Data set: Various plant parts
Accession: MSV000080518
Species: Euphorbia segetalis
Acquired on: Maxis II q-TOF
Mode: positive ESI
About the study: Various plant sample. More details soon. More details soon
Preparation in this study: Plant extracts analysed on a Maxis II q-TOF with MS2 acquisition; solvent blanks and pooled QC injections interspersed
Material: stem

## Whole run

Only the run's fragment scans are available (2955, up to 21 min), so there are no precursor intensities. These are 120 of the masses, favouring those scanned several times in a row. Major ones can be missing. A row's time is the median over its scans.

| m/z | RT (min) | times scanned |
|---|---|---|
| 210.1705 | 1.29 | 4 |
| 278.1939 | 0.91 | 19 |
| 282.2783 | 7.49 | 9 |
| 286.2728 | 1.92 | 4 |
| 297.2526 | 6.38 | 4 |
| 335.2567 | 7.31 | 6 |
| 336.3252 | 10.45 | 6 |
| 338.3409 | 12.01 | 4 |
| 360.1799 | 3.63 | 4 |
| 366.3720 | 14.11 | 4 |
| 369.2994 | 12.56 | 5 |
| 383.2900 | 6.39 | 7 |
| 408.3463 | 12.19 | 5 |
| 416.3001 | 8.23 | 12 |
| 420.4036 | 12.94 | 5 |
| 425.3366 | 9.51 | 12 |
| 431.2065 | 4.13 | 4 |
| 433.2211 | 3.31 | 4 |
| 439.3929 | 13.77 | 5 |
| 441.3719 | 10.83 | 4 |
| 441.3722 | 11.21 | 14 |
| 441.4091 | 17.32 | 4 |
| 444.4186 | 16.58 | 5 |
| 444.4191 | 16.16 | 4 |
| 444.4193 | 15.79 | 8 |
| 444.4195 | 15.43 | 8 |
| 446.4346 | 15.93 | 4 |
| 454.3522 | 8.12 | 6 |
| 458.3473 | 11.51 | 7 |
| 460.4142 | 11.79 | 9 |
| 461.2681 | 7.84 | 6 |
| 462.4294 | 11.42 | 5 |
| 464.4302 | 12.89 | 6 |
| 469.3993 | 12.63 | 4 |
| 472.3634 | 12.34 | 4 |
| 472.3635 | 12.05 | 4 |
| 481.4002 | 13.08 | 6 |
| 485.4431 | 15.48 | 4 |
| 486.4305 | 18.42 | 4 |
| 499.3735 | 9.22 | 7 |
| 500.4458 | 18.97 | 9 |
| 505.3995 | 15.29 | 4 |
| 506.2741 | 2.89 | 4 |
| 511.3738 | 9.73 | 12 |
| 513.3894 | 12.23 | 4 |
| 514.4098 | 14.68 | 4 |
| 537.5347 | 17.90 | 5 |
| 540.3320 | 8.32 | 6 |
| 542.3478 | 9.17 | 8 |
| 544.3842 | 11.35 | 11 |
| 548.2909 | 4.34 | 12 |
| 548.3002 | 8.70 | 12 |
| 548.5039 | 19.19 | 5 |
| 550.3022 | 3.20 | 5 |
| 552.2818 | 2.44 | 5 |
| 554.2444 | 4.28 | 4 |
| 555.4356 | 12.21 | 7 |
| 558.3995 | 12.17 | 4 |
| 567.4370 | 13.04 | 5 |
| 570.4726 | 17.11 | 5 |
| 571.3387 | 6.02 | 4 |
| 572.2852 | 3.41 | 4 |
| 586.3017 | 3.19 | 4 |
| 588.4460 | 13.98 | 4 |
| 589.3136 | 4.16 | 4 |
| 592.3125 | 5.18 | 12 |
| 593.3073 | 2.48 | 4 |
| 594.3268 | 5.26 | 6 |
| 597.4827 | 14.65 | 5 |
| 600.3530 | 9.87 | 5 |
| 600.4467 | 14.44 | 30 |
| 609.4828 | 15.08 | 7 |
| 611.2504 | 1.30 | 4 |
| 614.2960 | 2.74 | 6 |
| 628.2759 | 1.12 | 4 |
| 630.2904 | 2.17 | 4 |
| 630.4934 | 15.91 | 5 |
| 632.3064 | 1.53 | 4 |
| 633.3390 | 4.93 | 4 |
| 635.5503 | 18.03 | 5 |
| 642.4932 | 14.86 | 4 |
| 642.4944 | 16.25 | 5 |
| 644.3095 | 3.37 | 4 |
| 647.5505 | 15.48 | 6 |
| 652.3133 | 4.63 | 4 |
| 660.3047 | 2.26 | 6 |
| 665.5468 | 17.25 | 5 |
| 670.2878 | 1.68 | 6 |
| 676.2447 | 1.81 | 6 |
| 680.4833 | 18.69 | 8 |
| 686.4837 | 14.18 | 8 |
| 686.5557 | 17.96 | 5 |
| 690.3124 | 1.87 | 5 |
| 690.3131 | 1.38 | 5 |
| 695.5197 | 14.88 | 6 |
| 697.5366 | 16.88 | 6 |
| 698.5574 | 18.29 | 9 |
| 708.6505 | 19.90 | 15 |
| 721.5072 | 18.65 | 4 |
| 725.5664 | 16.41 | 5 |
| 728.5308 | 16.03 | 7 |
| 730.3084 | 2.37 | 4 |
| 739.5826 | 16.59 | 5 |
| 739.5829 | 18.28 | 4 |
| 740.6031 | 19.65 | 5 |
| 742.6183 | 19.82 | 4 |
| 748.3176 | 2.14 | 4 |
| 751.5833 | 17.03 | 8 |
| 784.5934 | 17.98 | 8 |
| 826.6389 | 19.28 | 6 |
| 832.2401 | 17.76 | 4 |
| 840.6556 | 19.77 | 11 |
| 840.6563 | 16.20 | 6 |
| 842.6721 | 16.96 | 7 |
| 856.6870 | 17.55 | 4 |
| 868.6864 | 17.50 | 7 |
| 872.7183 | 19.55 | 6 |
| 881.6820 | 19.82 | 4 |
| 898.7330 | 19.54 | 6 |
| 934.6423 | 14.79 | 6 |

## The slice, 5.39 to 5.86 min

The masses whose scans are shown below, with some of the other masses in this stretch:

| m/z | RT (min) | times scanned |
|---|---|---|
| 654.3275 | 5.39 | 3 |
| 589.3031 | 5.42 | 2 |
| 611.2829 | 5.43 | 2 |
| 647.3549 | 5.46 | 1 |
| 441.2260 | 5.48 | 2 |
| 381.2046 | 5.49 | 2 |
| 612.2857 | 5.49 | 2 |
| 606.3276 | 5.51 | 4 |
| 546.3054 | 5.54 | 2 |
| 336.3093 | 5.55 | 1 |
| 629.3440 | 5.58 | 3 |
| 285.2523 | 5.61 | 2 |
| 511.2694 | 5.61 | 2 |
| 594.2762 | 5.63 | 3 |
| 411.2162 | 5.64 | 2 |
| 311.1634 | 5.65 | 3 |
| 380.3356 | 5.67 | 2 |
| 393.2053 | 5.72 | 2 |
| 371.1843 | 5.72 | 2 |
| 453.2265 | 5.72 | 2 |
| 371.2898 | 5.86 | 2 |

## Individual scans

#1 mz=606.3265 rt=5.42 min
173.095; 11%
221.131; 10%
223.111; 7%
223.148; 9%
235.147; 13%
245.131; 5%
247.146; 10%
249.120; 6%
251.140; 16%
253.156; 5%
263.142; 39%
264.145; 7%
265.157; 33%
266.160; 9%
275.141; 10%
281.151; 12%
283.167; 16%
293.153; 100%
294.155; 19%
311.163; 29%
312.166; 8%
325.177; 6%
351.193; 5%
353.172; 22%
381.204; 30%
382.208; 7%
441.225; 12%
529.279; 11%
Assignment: Ion C32H48NO10+, likely [M+NH4]+ of C32H44O10; structure open. Confidence 0.99.
Fragment ions:
m/z 173.095 C12H13O+
m/z 221.131 C17H17+
m/z 223.111 C16H15O+
m/z 223.148 C17H19+
m/z 235.147 C18H19+
m/z 245.131 C19H17+
m/z 247.146 C19H19+
m/z 251.140 C18H19O+
m/z 253.156 C18H21O+
m/z 263.142 C19H19O+
m/z 265.157 C19H21O+
m/z 275.141 C20H19O+
m/z 281.151 C19H21O2+
m/z 283.167 C19H23O2+
m/z 293.153 C20H21O2+
m/z 311.163 C20H23O3+
m/z 325.177 C21H25O3+
m/z 351.193 C23H27O3+
m/z 353.172 C22H25O4+
m/z 381.204 C24H29O4+
m/z 441.225 C26H33O6+
m/z 529.279 C30H41O8+ loss of C2H7NO2

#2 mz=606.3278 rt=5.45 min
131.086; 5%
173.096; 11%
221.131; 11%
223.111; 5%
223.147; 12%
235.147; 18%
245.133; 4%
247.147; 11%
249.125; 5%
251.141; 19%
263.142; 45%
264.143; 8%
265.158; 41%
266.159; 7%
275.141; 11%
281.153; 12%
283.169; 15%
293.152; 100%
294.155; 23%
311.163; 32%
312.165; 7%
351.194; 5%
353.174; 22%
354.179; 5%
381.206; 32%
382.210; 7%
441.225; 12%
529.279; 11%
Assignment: Ion C32H48NO10+, likely [M+NH4]+ of C32H44O10; structure open. Confidence 0.99.
Fragment ions:
m/z 131.086 C10H11+
m/z 173.096 C12H13O+
m/z 221.131 C17H17+
m/z 223.111 C16H15O+
m/z 223.147 C17H19+
m/z 235.147 C18H19+
m/z 245.133 C19H17+
m/z 247.147 C19H19+
m/z 249.125 C18H17O+
m/z 251.141 C18H19O+
m/z 263.142 C19H19O+
m/z 265.158 C19H21O+
m/z 275.141 C20H19O+
m/z 281.153 C19H21O2+
m/z 283.169 C19H23O2+
m/z 293.152 C20H21O2+
m/z 311.163 C20H23O3+
m/z 351.194 C23H27O3+
m/z 353.174 C22H25O4+
m/z 381.206 C24H29O4+
m/z 441.225 C26H33O6+
m/z 529.279 C30H41O8+ loss of C2H7NO2

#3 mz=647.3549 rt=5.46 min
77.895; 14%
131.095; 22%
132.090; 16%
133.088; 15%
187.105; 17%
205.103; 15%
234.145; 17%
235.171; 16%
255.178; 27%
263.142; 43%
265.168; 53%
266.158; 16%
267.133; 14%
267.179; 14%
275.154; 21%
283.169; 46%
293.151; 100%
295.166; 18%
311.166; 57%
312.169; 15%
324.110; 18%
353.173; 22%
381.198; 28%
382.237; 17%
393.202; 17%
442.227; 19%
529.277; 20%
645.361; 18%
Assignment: Composition C34H51N2O10+; not identified further. Another ion of the same compound would help confirm this. Confidence 0.94.
Fragment ions:
m/z 187.105 C8H15N2O3+
m/z 205.103 C16H13+
m/z 235.171 C15H23O2+
m/z 265.168 C18H21N2+
m/z 266.158 C11H24NO6+
m/z 267.133 C13H19N2O4+
m/z 267.179 C12H27O6+
m/z 275.154 C19H19N2+
m/z 283.169 C19H23O2+
m/z 311.166 C20H23O3+
m/z 382.237 C24H32NO3+
m/z 442.227 C25H32NO6+

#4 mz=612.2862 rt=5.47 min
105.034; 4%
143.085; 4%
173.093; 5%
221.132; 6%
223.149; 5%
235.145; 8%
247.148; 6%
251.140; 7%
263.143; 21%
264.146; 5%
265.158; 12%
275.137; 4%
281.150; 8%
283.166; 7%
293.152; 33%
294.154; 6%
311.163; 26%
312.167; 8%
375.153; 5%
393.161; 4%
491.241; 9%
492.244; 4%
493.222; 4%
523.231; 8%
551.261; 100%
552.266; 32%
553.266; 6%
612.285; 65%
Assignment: Ion C32H44NaO10+, likely [M+Na]+ of C32H44O10; structure open. What was isolated is the M+1 isotope of that ion. Confidence 0.87.

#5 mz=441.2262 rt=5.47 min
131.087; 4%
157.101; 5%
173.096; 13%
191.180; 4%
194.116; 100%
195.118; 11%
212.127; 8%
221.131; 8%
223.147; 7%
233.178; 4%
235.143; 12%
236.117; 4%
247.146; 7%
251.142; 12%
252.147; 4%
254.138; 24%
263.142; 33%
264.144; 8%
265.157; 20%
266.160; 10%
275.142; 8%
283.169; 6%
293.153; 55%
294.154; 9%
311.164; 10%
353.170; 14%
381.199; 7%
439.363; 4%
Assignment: Composition C26H33O6+; not identified further. Confidence 0.97.
Fragment ions:
m/z 157.101 C12H13+
m/z 173.096 C12H13O+
m/z 221.131 C17H17+
m/z 223.147 C17H19+
m/z 247.146 C19H19+
m/z 251.142 C18H19O+
m/z 263.142 C19H19O+
m/z 265.157 C19H21O+
m/z 275.142 C20H19O+
m/z 283.169 C19H23O2+
m/z 293.153 C20H21O2+
m/z 311.164 C20H23O3+

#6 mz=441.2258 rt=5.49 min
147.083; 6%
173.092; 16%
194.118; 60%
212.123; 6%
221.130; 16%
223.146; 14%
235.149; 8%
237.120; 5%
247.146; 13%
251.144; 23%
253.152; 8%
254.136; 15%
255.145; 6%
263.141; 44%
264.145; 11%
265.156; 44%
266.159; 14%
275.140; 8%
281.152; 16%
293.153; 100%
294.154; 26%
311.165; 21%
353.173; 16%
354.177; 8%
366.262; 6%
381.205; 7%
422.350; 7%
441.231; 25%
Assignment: Composition C26H33O6+; not identified further. Confidence 0.97.
Fragment ions:
m/z 221.130 C17H17+
m/z 223.146 C17H19+
m/z 235.149 C18H19+
m/z 247.146 C19H19+
m/z 251.144 C18H19O+
m/z 263.141 C19H19O+
m/z 265.156 C19H21O+
m/z 275.140 C20H19O+
m/z 281.152 C19H21O2+
m/z 293.153 C20H21O2+
m/z 311.165 C20H23O3+
m/z 353.173 C22H25O4+ loss of C4H8O2
m/z 381.205 C24H29O4+ loss of C2H4O2
m/z 441.231 C26H33O6+ precursor

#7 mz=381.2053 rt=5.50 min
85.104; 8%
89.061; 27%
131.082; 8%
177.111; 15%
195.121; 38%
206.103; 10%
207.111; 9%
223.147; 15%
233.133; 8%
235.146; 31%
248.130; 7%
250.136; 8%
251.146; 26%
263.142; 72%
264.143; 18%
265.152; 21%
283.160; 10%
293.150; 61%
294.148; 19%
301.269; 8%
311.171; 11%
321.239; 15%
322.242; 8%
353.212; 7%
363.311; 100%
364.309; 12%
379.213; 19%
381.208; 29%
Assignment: Precursor loses C6H10O4 to 235.146. Small ions: 89.061 C4H9O2+. Possible markers: 89.061 (polyethylene glycol unit).

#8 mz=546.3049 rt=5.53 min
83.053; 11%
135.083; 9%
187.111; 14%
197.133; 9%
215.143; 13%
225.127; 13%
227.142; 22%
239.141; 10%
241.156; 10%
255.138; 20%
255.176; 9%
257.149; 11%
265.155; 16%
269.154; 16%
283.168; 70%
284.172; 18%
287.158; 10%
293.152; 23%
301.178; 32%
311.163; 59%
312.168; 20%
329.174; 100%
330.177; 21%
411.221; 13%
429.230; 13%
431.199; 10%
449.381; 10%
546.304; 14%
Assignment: Composition C30H44NO8+; not identified further. Confidence 0.98.
Fragment ions:
m/z 187.111 C13H15O+
m/z 197.133 C15H17+
m/z 215.143 C15H19O+
m/z 225.127 C16H17O+
m/z 227.142 C16H19O+
m/z 239.141 C17H19O+
m/z 241.156 C17H21O+
m/z 255.138 C17H19O2+
m/z 255.176 C18H23O+
m/z 265.155 C19H21O+
m/z 269.154 C18H21O2+
m/z 283.168 C19H23O2+
m/z 293.152 C20H21O2+
m/z 301.178 C19H25O3+
m/z 311.163 C20H23O3+
m/z 329.174 C20H25O4+
m/z 546.304 C30H44NO8+ precursor

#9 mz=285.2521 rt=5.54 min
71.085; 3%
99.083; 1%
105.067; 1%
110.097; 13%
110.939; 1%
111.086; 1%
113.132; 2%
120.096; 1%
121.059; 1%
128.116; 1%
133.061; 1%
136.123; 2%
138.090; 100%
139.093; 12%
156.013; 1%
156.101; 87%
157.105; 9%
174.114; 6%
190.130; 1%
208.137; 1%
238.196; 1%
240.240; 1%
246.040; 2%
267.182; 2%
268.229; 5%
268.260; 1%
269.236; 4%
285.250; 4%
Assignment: Ion C16H33N2O2+, likely [M+NH4]+ of C16H29NO2; structure open. A better scan would help confirm this. Confidence 0.86.
Chance of each structure for C16H29NO2 [M+NH4]+:
0.12 CCCCCCCCOC(=O)CCCCCCC#N (in silico)
0.05 CCCCC(CC)COC(=O)CCCCCCC#N (in silico)
0.83 something else
Fragment ions:
m/z 110.097 C7H12N+
m/z 138.090 C8H12NO+
m/z 156.101 C8H14NO2+
m/z 268.229 C16H30NO2+ loss of NH3
m/z 285.250 C16H33N2O2+ precursor

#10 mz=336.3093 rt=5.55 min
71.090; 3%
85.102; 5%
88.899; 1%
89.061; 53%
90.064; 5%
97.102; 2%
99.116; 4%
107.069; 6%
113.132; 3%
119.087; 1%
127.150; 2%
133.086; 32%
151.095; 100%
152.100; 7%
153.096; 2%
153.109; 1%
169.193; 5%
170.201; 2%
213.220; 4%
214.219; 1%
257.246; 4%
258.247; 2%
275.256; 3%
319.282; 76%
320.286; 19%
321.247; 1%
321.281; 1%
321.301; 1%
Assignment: [M+NH4]+ of C18H38O4; a weak lead is Triethylene Glycol Monododecyl Ether, CCCCCCCCCCCCOCCOCCOCCO or something close to it. Confidence 0.70.
Fragment ions:
m/z 85.102 C6H13+
m/z 99.116 C7H15+
m/z 107.069 C4H11O3+
m/z 151.095 C6H15O4+
m/z 169.193 C12H25+
m/z 257.246 C16H33O2+
m/z 319.282 C18H39O4+ loss of NH3

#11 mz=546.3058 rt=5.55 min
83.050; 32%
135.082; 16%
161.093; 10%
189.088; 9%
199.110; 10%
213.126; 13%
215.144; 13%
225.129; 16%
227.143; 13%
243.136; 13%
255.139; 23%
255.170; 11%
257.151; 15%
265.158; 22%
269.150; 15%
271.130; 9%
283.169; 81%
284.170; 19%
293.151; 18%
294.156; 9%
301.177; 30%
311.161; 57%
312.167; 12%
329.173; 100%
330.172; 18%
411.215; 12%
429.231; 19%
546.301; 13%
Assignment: Ion C30H44NO8+, likely [M+NH4]+ of C30H40O8; structure open. Confidence 0.92.
Fragment ions:
m/z 83.050 C5H7O+
m/z 135.082 C9H11O+
m/z 199.110 C14H15O+
m/z 213.126 C15H17O+
m/z 215.144 C15H19O+
m/z 225.129 C16H17O+
m/z 227.143 C16H19O+
m/z 243.136 C16H19O2+
m/z 255.139 C17H19O2+
m/z 257.151 C17H21O2+
m/z 265.158 C19H21O+
m/z 269.150 C18H21O2+
m/z 271.130 C17H19O3+
m/z 283.169 C19H23O2+
m/z 284.170 C11H26NO7+
m/z 293.151 C20H21O2+
m/z 301.177 C19H25O3+
m/z 311.161 C20H23O3+
m/z 329.173 C20H25O4+
m/z 330.172 C19H24NO4+
m/z 411.215 C25H31O5+
m/z 546.301 C30H44NO8+ precursor

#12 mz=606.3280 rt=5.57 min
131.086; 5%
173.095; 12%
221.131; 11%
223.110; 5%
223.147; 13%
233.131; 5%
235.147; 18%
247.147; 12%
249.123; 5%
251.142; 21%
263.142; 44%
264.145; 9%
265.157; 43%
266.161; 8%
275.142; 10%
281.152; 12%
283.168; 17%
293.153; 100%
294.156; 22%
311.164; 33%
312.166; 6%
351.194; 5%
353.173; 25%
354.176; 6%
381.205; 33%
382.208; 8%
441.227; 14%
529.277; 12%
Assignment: Ion C32H48NO10+, likely [M+NH4]+ of C32H44O10; structure open. Confidence 0.99.
Fragment ions:
m/z 131.086 C10H11+
m/z 173.095 C12H13O+
m/z 221.131 C17H17+
m/z 223.110 C16H15O+
m/z 223.147 C17H19+
m/z 233.131 C18H17+
m/z 235.147 C18H19+
m/z 247.147 C19H19+
m/z 251.142 C18H19O+
m/z 263.142 C19H19O+
m/z 265.157 C19H21O+
m/z 275.142 C20H19O+
m/z 281.152 C19H21O2+
m/z 283.168 C19H23O2+
m/z 293.153 C20H21O2+
m/z 311.164 C20H23O3+
m/z 351.194 C23H27O3+
m/z 353.173 C22H25O4+
m/z 381.205 C24H29O4+
m/z 441.227 C26H33O6+
m/z 529.277 C30H41O8+ loss of C2H7NO2

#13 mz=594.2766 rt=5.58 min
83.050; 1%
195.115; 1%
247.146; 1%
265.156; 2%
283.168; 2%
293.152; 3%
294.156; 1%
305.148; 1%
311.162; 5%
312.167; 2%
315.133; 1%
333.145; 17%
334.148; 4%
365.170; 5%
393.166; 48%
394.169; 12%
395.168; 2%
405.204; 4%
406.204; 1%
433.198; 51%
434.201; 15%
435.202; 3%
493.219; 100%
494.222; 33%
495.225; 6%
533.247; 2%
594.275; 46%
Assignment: Candidate ion formulas, none certain: C26H44NO14+, score 0.37.

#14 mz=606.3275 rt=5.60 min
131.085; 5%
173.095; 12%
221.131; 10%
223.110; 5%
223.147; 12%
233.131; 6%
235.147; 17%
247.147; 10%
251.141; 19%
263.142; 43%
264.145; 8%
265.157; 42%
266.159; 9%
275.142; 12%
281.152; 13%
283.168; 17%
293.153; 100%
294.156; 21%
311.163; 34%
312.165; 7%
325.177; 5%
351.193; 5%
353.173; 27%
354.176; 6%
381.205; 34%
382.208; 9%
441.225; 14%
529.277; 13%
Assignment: Ion C32H48NO10+, likely [M+NH4]+ of C32H44O10; structure open. Confidence 0.99.
Fragment ions:
m/z 131.085 C10H11+
m/z 173.095 C12H13O+
m/z 221.131 C17H17+
m/z 223.110 C16H15O+
m/z 223.147 C17H19+
m/z 233.131 C18H17+
m/z 235.147 C18H19+
m/z 247.147 C19H19+
m/z 251.141 C18H19O+
m/z 263.142 C19H19O+
m/z 265.157 C19H21O+
m/z 275.142 C20H19O+
m/z 281.152 C19H21O2+
m/z 283.168 C19H23O2+
m/z 293.153 C20H21O2+
m/z 311.163 C20H23O3+
m/z 325.177 C21H25O3+
m/z 351.193 C23H27O3+
m/z 353.173 C22H25O4+
m/z 381.205 C24H29O4+
m/z 441.225 C26H33O6+
m/z 529.277 C30H41O8+ loss of C2H7NO2

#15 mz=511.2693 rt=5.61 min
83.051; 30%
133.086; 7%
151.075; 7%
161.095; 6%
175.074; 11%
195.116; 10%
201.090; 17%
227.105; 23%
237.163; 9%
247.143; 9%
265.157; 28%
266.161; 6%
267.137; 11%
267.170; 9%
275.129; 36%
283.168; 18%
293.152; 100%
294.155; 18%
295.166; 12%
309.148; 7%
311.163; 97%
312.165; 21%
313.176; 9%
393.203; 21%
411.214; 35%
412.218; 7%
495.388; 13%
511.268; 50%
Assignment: Comes out with scan 11, and the two masses fit one molecule, C30H40O8, as [M+NH4]+ there and [M+H-H2O]+ here. So this ion is probably C30H39O7+.
Fragment ions:
m/z 151.075 C9H11O2+
m/z 161.095 C11H13O+
m/z 175.074 C11H11O2+
m/z 195.116 C15H15+
m/z 201.090 C13H13O2+
m/z 227.105 C15H15O2+
m/z 237.163 C18H21+
m/z 265.157 C19H21O+
m/z 267.137 C18H19O2+
m/z 275.129 C16H19O4+
m/z 283.168 C19H23O2+
m/z 293.152 C20H21O2+
m/z 295.166 C20H23O2+
m/z 309.148 C20H21O3+
m/z 311.163 C20H23O3+
m/z 313.176 C20H25O3+
m/z 393.203 C25H29O4+
m/z 411.214 C25H31O5+
m/z 511.268 C30H39O7+ precursor

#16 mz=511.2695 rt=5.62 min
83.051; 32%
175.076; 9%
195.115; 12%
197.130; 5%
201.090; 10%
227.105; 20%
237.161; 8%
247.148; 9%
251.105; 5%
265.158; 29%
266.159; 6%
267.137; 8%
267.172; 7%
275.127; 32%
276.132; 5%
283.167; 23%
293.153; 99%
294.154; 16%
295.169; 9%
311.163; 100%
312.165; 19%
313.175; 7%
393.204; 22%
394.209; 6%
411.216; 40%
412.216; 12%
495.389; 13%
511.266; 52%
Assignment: Appears at about the same time as scan 11, and the two masses fit one molecule, C30H40O8, as [M+NH4]+ there and [M+H-H2O]+ here. The ion is then C30H39O7+.
Fragment ions:
m/z 175.076 C11H11O2+
m/z 195.115 C15H15+
m/z 197.130 C15H17+
m/z 201.090 C13H13O2+
m/z 227.105 C15H15O2+
m/z 237.161 C18H21+
m/z 247.148 C19H19+
m/z 251.105 C17H15O2+
m/z 265.158 C19H21O+
m/z 267.137 C18H19O2+
m/z 267.172 C19H23O+
m/z 275.127 C16H19O4+
m/z 283.167 C19H23O2+
m/z 293.153 C20H21O2+
m/z 295.169 C20H23O2+
m/z 311.163 C20H23O3+
m/z 393.204 C25H29O4+
m/z 411.216 C25H31O5+
m/z 511.266 C30H39O7+ precursor

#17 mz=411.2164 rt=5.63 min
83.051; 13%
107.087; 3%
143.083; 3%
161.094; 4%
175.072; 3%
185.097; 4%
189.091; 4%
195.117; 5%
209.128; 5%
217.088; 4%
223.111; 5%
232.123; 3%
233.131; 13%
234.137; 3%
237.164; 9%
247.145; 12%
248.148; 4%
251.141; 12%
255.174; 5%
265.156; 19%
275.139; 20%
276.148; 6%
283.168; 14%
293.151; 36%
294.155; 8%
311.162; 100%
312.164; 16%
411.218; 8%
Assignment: Best ion formula, uncertain: C25H31O5+. A better scan would help confirm this. Confidence 0.80.
Fragment ions:
m/z 195.117 C15H15+
m/z 223.111 C16H15O+
m/z 233.131 C18H17+
m/z 237.164 C18H21+
m/z 247.145 C19H19+
m/z 251.141 C18H19O+
m/z 255.174 C18H23O+
m/z 265.156 C19H21O+
m/z 283.168 C19H23O2+
m/z 293.151 C20H21O2+
m/z 311.162 C20H23O3+
m/z 411.218 C25H31O5+ precursor

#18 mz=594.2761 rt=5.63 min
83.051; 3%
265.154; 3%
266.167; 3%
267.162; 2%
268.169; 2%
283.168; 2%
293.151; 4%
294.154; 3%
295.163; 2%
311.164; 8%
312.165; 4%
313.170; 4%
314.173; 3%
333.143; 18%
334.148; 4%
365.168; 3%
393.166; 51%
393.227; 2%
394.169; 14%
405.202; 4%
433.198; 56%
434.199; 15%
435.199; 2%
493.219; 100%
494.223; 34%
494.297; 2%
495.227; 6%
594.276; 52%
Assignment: Candidate ion formulas, none certain: C26H44NO14+, score 0.27.

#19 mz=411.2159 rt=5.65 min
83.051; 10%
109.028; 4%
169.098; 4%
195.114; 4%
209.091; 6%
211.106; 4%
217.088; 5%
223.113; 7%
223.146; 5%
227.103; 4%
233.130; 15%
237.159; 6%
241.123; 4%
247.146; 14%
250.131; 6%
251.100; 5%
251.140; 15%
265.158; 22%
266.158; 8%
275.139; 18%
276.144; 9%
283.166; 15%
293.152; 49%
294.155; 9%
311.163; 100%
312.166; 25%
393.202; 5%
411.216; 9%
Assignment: Best ion formula, uncertain: C25H31O5+. Confidence 0.82.
Fragment ions:
m/z 83.051 C5H7O+
m/z 223.113 C16H15O+
m/z 223.146 C17H19+
m/z 233.130 C18H17+
m/z 241.123 C16H17O2+
m/z 247.146 C19H19+
m/z 251.140 C18H19O+
m/z 265.158 C19H21O+
m/z 283.166 C19H23O2+
m/z 293.152 C20H21O2+
m/z 311.163 C20H23O3+
m/z 393.202 C25H29O4+ loss of H2O
m/z 411.216 C25H31O5+ precursor

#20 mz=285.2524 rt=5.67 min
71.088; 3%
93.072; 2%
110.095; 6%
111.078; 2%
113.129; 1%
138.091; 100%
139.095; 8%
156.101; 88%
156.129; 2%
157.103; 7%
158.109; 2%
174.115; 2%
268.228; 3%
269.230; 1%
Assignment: Ion C16H33N2O2+, likely [M+NH4]+ of C16H29NO2; structure open. Confidence 0.94.
Chance of each structure for C16H29NO2 [M+NH4]+:
0.14 CCCCCCCCOC(=O)CCCCCCC#N (in silico)
0.05 CCCCC(CC)COC(=O)CCCCCCC#N (in silico)
0.81 something else
Fragment ions:
m/z 110.095 C7H12N+
m/z 138.091 C8H12NO+
m/z 156.101 C8H14NO2+

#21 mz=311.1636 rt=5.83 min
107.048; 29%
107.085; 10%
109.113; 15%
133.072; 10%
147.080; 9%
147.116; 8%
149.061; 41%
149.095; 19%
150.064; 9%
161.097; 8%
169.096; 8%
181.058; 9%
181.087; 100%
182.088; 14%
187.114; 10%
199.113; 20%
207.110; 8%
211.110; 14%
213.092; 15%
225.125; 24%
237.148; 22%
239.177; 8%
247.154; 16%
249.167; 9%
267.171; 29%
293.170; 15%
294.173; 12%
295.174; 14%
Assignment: Best ion formula, uncertain: C20H23O3+. A better scan would help confirm this. Confidence 0.74.
Fragment ions:
m/z 107.048 C7H7O+
m/z 107.085 C8H11+
m/z 147.080 C10H11O+
m/z 147.116 C11H15+
m/z 149.061 C9H9O2+
m/z 149.095 C10H13O+
m/z 161.097 C11H13O+
m/z 181.087 C10H13O3+
m/z 187.114 C13H15O+
m/z 199.113 C14H15O+
m/z 211.110 C15H15O+
m/z 213.092 C14H13O2+ loss of C6H10O
m/z 225.125 C16H17O+ loss of C4H6O2
m/z 239.177 C18H23+ loss of C2O3
m/z 267.171 C19H23O+ loss of CO2

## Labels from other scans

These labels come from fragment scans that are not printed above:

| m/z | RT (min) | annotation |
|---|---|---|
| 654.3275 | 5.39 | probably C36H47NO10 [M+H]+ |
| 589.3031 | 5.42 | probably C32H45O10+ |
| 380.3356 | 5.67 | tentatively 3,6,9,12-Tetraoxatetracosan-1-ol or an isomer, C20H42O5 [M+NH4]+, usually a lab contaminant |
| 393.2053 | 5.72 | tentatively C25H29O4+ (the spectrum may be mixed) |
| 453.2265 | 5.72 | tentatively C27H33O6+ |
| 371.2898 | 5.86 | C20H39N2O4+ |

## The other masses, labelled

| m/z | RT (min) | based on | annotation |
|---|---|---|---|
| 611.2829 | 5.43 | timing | probably [M+Na]+ of the molecule that gives 606.3276 (C32H44O10) |
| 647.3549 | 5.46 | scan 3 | probably C34H51N2O10+ |
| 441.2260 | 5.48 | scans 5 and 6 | C26H33O6+ |
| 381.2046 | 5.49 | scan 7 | unknown |
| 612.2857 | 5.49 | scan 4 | perhaps an isotope peak of C32H44NaO10+ |
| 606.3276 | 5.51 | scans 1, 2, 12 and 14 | probably C32H44O10 [M+NH4]+ |
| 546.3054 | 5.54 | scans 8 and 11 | probably C30H40O8 [M+NH4]+ |
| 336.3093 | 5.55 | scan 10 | tentatively Triethylene Glycol Monododecyl Ether or an isomer, C18H38O4 [M+NH4]+, usually a lab contaminant |
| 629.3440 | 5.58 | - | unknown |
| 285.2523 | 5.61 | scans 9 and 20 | probably C16H29NO2 [M+NH4]+ |
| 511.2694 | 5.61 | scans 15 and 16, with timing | probably [M+H-H2O]+ of the molecule that gives 546.3054 (C30H40O8) |
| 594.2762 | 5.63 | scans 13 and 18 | unknown |
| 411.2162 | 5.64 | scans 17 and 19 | tentatively C25H31O5+ |
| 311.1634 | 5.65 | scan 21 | tentatively C20H23O3+ |
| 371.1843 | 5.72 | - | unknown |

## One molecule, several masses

- At 5.51 min, 2 masses probably come from one molecule, C32H44O10: 606.3276 [M+NH4]+ and 611.2829 [M+Na]+.
- At 5.54 min, 2 masses probably come from one molecule, C30H40O8: 546.3054 [M+NH4]+ and 511.2694 [M+H-H2O]+.